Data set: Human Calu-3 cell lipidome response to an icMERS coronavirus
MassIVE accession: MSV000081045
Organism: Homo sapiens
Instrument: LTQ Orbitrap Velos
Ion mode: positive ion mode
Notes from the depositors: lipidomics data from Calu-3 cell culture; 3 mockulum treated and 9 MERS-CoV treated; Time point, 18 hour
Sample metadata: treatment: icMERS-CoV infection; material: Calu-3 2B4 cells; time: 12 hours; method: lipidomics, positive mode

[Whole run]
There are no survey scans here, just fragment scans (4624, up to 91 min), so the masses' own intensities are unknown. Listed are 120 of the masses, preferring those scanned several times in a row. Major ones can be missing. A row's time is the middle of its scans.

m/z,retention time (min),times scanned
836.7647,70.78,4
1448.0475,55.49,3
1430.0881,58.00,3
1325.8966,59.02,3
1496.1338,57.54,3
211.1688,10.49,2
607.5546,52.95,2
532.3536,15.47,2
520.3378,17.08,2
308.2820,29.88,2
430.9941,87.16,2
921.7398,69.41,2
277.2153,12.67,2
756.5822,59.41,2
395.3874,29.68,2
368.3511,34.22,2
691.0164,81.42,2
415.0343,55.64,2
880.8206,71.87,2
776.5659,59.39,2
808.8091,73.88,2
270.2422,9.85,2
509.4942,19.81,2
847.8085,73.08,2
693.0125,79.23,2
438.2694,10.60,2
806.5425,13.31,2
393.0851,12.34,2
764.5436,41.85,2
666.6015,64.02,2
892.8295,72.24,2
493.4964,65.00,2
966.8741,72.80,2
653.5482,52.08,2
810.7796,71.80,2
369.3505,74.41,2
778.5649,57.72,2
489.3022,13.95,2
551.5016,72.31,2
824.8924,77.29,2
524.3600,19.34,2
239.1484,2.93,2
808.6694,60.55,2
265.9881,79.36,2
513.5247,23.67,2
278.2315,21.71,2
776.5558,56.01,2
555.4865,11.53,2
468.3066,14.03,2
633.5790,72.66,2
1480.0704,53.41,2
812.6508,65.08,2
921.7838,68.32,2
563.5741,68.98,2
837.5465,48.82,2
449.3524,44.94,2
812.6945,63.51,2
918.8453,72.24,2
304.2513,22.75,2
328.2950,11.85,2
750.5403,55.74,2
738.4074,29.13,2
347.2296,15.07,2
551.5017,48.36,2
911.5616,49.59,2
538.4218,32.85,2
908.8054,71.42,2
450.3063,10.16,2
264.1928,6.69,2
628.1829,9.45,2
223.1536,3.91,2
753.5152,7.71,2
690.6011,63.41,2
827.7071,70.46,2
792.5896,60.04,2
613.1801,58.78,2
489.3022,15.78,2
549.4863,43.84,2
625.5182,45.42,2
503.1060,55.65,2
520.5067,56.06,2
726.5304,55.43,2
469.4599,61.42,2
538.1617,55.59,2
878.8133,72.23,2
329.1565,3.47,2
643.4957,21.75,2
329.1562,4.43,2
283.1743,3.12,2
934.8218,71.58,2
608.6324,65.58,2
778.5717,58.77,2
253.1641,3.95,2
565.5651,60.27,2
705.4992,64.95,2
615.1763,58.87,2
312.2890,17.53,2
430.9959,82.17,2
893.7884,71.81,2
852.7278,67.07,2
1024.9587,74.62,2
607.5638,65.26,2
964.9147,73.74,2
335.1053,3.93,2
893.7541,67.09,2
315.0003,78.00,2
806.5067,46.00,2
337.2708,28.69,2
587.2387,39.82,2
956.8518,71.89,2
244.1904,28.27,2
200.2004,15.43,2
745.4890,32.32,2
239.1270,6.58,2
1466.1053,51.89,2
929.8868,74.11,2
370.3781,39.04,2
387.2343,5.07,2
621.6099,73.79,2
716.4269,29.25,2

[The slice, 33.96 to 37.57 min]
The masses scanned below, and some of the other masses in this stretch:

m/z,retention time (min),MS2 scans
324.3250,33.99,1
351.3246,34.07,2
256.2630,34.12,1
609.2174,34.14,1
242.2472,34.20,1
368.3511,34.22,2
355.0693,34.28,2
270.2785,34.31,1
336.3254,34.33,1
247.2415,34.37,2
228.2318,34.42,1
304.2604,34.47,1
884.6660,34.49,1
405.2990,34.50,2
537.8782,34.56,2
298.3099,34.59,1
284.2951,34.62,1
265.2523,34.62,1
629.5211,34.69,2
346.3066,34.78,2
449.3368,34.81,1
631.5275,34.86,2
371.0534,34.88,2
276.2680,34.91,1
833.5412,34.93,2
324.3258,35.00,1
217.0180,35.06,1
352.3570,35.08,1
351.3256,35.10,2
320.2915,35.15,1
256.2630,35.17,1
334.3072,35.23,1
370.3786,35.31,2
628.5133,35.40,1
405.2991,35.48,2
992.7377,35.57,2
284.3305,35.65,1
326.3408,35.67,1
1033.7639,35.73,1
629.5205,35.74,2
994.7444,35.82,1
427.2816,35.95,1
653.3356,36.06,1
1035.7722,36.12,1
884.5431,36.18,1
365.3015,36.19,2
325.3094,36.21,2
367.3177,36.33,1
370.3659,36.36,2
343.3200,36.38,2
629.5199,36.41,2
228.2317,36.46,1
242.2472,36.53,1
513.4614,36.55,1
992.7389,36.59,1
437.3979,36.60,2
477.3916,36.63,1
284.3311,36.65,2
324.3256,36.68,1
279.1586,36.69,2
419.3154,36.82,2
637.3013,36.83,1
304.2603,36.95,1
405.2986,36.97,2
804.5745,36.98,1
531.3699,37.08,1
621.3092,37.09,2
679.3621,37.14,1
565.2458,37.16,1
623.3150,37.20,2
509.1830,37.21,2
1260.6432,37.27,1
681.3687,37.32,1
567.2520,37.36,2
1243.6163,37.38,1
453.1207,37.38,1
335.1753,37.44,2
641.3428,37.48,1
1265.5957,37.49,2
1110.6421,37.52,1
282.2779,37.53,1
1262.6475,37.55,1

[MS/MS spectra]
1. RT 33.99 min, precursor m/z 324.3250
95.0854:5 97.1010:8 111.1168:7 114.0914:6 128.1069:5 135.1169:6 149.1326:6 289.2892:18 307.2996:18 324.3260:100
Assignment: Ion C21H42NO+, likely [M+H]+ of C21H41NO; structure open.
Assigned peaks: 324.3260 C21H42NO+ (precursor) | 307.2996 C21H39O+ (NH3 lost) | 289.2892 C21H37+ (H2O + NH3 lost) | 149.1326 C11H17+ | 135.1169 C10H15+ | 128.1069 C7H14NO+ (C14H28 lost) | 114.0914 C6H12NO+ | 111.1168 C8H15+ | 97.1010 C7H13+ | 95.0854 C7H11+

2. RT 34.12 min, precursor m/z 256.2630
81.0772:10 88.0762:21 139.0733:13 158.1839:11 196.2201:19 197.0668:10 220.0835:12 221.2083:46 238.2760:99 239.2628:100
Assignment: Tentative composition C16H34NO+. This scan alone may not settle the call.

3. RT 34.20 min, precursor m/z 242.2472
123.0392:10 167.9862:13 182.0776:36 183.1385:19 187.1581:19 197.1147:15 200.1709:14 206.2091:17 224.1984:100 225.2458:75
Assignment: Tentative composition C15H32NO+. Much of the strong signal is not assigned to this ion.

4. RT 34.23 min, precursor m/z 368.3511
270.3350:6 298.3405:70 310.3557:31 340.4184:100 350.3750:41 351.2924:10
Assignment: Composition C23H46NO2+; not identified further. This scan alone may not settle the call. Much of the strong signal is not assigned to this ion.

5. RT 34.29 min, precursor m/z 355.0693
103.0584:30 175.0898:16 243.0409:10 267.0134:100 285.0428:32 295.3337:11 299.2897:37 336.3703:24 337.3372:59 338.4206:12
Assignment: Reads as siloxane background ion. This scan alone may not settle the call.

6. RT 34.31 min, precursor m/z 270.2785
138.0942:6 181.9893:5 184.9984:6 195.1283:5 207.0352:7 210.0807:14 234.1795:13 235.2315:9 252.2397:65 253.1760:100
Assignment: Tentative composition C17H36NO+. This scan alone may not settle the call. Much of the strong signal is not assigned to this ion.

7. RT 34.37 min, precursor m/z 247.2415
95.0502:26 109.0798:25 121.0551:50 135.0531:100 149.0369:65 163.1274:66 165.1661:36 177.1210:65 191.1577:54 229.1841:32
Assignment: Composition C18H31+; not identified further. This scan alone may not settle the call. Much of the strong signal is not assigned to this ion.

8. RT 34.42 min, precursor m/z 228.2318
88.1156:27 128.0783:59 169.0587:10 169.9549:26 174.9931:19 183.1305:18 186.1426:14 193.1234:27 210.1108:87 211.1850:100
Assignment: Tentative composition C14H30NO+. This scan alone may not settle the call. Much of the strong signal is not assigned to this ion.

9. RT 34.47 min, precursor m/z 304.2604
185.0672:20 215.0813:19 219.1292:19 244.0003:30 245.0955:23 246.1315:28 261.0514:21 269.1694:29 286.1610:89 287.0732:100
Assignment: Composition C18H35NNaO+; not identified further. Another ion of the same compound would help confirm this. Much of the strong signal is not assigned to this ion.

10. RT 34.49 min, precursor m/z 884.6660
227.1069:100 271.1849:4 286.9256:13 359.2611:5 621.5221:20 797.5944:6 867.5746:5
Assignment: Ion C46H94NO14+, likely [M+NH4]+ of C46H90O14; structure open. This scan alone may not settle the call.
Assigned peaks: 227.1069 C15H15O2+

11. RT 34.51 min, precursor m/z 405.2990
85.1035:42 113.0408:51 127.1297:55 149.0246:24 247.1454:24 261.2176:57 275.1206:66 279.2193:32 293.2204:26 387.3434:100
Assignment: Tentative composition C25H41O4+. This scan alone may not settle the call. Much of the strong signal is not assigned to this ion.

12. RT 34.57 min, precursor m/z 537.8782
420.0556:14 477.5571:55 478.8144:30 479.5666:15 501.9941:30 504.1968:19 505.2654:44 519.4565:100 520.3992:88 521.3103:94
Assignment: Reads as inorganic or metal-containing ion. This scan alone may not settle the call.

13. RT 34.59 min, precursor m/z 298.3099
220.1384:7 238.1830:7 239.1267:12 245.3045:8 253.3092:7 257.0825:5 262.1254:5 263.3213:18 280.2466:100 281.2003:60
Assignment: Tentative composition C19H40NO+.

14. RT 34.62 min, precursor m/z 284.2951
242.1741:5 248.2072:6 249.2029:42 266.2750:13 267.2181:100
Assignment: Tentative composition C18H38NO+. This scan alone may not settle the call. Much of the strong signal is not assigned to this ion.

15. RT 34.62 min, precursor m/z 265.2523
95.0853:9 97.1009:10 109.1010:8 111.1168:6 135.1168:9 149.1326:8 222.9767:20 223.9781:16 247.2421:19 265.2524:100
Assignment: Composition C18H33O+; not identified further. Likely class: Fatty Acyls.
Assigned peaks: 265.2524 C18H33O+ (precursor) | 247.2421 C18H31+ (H2O lost) | 149.1326 C11H17+ (C7H16O lost) | 135.1168 C10H15+ (C8H18O lost) | 111.1168 C8H15+ (C10H18O lost) | 109.1010 C8H13+ (C10H20O lost) | 97.1009 C7H13+ (C11H20O lost) | 95.0853 C7H11+ (C11H22O lost)

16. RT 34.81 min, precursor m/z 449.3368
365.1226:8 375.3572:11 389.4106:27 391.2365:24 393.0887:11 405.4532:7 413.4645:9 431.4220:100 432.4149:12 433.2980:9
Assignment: Tentative composition C26H45N2O4+. This scan alone may not settle the call. Much of the strong signal is not assigned to this ion.

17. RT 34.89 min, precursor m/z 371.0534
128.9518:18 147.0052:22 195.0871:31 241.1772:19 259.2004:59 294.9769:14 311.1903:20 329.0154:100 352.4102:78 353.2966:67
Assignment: Reads as metal adduct ion. This scan alone may not settle the call.

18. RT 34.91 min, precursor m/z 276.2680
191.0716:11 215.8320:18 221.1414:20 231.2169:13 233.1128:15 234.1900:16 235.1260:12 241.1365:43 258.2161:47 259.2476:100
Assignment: Tentative composition C19H34N+. This scan alone may not settle the call. Much of the strong signal is not assigned to this ion.

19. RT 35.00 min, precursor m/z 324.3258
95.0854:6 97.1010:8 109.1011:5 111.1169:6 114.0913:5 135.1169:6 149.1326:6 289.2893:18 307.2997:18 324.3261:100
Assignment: Ion C21H42NO+, likely [M+H]+ of C21H41NO; structure open.
Assigned peaks: 324.3261 C21H42NO+ (precursor) | 307.2997 C21H39O+ (NH3 lost) | 289.2893 C21H37+ (H2O + NH3 lost) | 149.1326 C11H17+ | 135.1169 C10H15+ | 114.0913 C6H12NO+ | 111.1169 C8H15+ | 109.1011 C8H13+ | 97.1010 C7H13+ | 95.0854 C7H11+

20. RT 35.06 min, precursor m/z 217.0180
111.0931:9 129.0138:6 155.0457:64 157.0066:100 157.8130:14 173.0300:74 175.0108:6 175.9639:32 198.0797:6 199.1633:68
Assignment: Mass differences fit CO2 to 173.0300. Formula: undetermined. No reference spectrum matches.

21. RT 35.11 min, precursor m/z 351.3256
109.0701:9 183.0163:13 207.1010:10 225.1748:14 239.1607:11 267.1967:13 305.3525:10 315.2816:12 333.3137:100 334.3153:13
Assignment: Composition C23H43O2+; not identified further. This scan alone may not settle the call.

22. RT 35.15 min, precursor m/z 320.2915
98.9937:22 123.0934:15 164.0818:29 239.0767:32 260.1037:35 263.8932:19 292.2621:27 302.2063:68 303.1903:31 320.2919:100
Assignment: Tentative composition C19H39NNaO+. Another ion of the same compound would help confirm this. Much of the strong signal is not assigned to this ion.

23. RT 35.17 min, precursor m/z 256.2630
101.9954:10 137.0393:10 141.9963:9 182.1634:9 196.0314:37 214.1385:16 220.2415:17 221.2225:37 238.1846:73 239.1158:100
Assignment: Tentative composition C16H34NO+. This scan alone may not settle the call. Much of the strong signal is not assigned to this ion.

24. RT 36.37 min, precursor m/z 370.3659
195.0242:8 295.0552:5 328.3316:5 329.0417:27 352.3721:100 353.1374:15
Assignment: Tentative composition C23H48NO2+. This scan alone may not settle the call. Much of the strong signal is not assigned to this ion.

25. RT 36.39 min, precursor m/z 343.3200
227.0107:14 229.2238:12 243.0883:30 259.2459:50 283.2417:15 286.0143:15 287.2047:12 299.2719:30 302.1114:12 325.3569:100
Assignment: Tentative composition C21H43O3+. This scan alone may not settle the call. Much of the strong signal is not assigned to this ion.

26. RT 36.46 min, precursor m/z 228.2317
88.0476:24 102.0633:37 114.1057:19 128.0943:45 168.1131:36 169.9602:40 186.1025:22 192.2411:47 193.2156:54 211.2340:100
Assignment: Tentative composition C14H30NO+. This scan alone may not settle the call. Much of the strong signal is not assigned to this ion.

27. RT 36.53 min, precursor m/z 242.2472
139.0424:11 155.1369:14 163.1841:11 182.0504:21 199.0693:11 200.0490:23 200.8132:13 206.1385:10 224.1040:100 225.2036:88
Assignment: Tentative composition C15H32NO+. This scan alone may not settle the call. Much of the strong signal is not assigned to this ion.

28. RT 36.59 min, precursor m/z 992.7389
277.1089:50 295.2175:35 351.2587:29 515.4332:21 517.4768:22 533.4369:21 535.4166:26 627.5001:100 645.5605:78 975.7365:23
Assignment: Tentative composition C57H102NO12+. This scan alone may not settle the call.

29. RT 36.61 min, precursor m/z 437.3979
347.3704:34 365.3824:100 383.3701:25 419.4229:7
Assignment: Tentative composition C28H53O3+. This scan alone may not settle the call. Much of the strong signal is not assigned to this ion.

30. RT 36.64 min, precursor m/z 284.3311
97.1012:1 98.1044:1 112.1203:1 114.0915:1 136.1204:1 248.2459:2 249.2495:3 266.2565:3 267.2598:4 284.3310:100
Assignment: Formula: undetermined. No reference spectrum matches.

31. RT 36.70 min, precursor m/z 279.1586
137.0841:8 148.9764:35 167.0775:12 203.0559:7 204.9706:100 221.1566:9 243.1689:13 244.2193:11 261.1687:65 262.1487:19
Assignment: Composition C16H23O4+; not identified further. This scan alone may not settle the call. Much of the strong signal is not assigned to this ion.

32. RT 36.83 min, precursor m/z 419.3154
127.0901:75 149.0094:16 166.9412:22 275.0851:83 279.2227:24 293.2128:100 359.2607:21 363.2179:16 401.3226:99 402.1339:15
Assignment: Tentative composition C26H43O4+. This scan alone may not settle the call. Much of the strong signal is not assigned to this ion.

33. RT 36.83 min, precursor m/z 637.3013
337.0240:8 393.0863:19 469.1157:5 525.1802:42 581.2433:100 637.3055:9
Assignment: Tentative composition C33H51O8P2+. This scan alone may not settle the call.
Structure candidates for C33H50O8P2 [M+H]+, most likely first: CC(C)(C)c1ccc(OP2(=O)OCC3(CO2)COP(=O)(Oc2ccc(C(C)(C)C)cc2C(C)(C)C)OC3)c(C(C)(C)C)c1 34% | not listed 66%
Assigned peaks: 637.3055 C33H51O8P2+ (precursor) | 581.2433 C29H43O8P2+ (C4H8 lost) | 525.1802 C25H35O8P2+ (C8H16 lost) | 393.0863 C15H23O8P2+ | 337.0240 C11H15O8P2+

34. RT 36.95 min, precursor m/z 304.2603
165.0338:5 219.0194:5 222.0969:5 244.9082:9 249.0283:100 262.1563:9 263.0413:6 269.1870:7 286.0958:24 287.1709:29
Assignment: Tentative composition C18H35NNaO+. Another ion of the same compound would help confirm this. Much of the strong signal is not assigned to this ion.

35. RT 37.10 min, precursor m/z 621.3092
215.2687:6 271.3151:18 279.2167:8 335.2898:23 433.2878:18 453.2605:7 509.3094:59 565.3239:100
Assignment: Composition C33H51O7P2+; not identified further. This scan alone may not settle the call.

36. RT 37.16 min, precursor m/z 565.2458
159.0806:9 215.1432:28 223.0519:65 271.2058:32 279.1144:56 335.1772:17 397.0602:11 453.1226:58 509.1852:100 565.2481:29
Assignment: Tentative composition C29H43O7P2+.
Assigned peaks: 565.2481 C29H43O7P2+ (precursor) | 509.1852 C25H35O7P2+ (C4H8 lost) | 453.1226 C21H27O7P2+ (C8H16 lost) | 397.0602 C17H19O7P2+ (C12H24 lost) | 335.1772 C19H28O3P+ | 279.1144 C15H20O3P+ | 271.2058 C19H27O+ | 223.0519 C11H12O3P+ | 215.1432 C15H19O+ | 159.0806 C11H11O+

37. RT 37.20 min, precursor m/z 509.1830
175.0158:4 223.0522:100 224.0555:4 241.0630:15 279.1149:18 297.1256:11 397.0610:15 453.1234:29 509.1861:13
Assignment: Reads as metal adduct ion.

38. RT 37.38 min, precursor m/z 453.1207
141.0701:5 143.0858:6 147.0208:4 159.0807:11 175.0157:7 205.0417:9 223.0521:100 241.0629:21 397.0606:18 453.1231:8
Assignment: Mass differences fit C4H8 to 397.0606. By mass alone: 143.0858 C11H11+. Tentative formulas, best first: C21H27O7P2+, score 0.16. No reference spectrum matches.

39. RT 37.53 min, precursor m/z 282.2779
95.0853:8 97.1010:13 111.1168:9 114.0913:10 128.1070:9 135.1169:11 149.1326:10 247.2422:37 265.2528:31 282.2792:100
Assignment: Tentatively the lipid FA 18:1 amide (C18H35NO, [M+H]+).
Assigned peaks: 282.2792 C18H36NO+ (precursor) | 265.2528 C18H33O+ (NH3 lost) | 247.2422 C18H31+ (H2O + NH3 lost) | 149.1326 C11H17+ | 135.1169 C10H15+ | 128.1070 C7H14NO+ (C11H22 lost) | 114.0913 C6H12NO+ (C12H24 lost) | 111.1168 C8H15+ (C10H21NO lost) | 97.1010 C7H13+ (C11H23NO lost) | 95.0853 C7H11+ (C11H25NO lost)

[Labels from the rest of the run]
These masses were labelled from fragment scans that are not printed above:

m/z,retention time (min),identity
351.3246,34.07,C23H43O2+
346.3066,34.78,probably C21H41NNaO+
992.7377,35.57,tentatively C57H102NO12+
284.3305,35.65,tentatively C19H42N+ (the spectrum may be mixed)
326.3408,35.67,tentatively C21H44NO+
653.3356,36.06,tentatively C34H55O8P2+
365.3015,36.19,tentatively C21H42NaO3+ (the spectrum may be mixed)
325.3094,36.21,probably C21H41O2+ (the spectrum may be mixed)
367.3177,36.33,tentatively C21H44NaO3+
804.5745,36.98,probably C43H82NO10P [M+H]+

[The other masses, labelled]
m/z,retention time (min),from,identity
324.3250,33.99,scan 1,probably C21H41NO [M+H]+
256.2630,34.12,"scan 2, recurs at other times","tentatively C16H34NO+ (perhaps background, or a peak's tail)"
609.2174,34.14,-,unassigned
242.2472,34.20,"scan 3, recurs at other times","tentatively C15H32NO+ (the spectrum may be mixed) (perhaps background, or a peak's tail)"
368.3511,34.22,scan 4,probably C23H46NO2+ (the spectrum may be mixed)
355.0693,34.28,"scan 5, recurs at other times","probably a siloxane background ion (perhaps background, or a peak's tail)"
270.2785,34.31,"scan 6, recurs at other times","tentatively C17H36NO+ (the spectrum may be mixed) (perhaps background, or a peak's tail)"
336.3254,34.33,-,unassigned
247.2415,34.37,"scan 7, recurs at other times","probably C18H31+ (the spectrum may be mixed) (perhaps background, or a peak's tail)"
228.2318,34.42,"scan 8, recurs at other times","tentatively C14H30NO+ (the spectrum may be mixed) (perhaps background, or a peak's tail)"
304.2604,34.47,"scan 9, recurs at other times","probably C18H35NNaO+ (the spectrum may be mixed) (perhaps background, or a peak's tail)"
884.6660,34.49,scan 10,probably C46H90O14 [M+NH4]+
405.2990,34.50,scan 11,tentatively C25H41O4+ (the spectrum may be mixed)
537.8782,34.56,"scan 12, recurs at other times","probably an inorganic or metal-containing ion (perhaps background, or a peak's tail)"
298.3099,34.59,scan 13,tentatively C19H40NO+
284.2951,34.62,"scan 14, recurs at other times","tentatively C18H38NO+ (the spectrum may be mixed) (perhaps background, or a peak's tail)"
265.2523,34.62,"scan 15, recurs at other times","C18H33O+ (perhaps background, or a peak's tail)"
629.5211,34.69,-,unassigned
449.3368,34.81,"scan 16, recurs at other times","tentatively C26H45N2O4+ (the spectrum may be mixed) (perhaps background, or a peak's tail)"
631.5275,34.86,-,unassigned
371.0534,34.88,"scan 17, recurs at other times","probably a metal adduct ion (perhaps background, or a peak's tail)"
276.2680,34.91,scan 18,tentatively C19H34N+ (the spectrum may be mixed)
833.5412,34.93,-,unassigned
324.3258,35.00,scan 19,probably C21H41NO [M+H]+
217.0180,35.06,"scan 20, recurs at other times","unassigned (perhaps background, or a peak's tail)"
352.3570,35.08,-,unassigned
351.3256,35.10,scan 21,probably C23H43O2+
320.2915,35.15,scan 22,tentatively C19H39NNaO+ (the spectrum may be mixed)
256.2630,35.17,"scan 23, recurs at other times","tentatively C16H34NO+ (the spectrum may be mixed) (perhaps background, or a peak's tail)"
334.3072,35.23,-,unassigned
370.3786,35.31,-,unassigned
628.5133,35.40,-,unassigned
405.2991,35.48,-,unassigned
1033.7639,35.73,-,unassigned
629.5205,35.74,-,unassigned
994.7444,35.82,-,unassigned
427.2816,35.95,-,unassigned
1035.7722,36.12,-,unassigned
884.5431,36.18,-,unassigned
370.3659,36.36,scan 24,tentatively C23H48NO2+ (the spectrum may be mixed)
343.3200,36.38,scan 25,tentatively C21H43O3+ (the spectrum may be mixed)
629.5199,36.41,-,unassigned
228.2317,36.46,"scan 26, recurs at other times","tentatively C14H30NO+ (the spectrum may be mixed) (perhaps background, or a peak's tail)"
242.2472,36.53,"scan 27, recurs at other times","tentatively C15H32NO+ (the spectrum may be mixed) (perhaps background, or a peak's tail)"
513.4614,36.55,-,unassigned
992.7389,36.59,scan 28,tentatively C57H102NO12+
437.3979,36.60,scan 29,tentatively C28H53O3+ (the spectrum may be mixed)
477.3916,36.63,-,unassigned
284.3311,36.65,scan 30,unassigned
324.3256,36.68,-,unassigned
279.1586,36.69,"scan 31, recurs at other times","probably C16H23O4+ (the spectrum may be mixed) (perhaps background, or a peak's tail)"
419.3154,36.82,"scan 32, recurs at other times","tentatively C26H43O4+ (the spectrum may be mixed) (perhaps background, or a peak's tail)"
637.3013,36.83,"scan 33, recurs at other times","tentatively C33H51O8P2+ (perhaps background, or a peak's tail)"
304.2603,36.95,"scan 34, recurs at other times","tentatively C18H35NNaO+ (the spectrum may be mixed) (perhaps background, or a peak's tail)"
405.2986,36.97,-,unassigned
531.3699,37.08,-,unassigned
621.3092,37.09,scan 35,probably C33H51O7P2+
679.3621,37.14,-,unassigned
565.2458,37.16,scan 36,tentatively C29H43O7P2+
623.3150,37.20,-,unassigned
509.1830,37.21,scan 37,probably a metal adduct ion
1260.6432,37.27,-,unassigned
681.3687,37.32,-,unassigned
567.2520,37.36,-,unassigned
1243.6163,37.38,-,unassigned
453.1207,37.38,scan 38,unassigned
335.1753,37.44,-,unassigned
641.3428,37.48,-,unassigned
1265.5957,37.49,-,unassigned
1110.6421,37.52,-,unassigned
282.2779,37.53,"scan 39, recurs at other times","tentatively FA 18:1 amide, C18H35NO [M+H]+, usually a lab contaminant (perhaps background, or a peak's tail)"
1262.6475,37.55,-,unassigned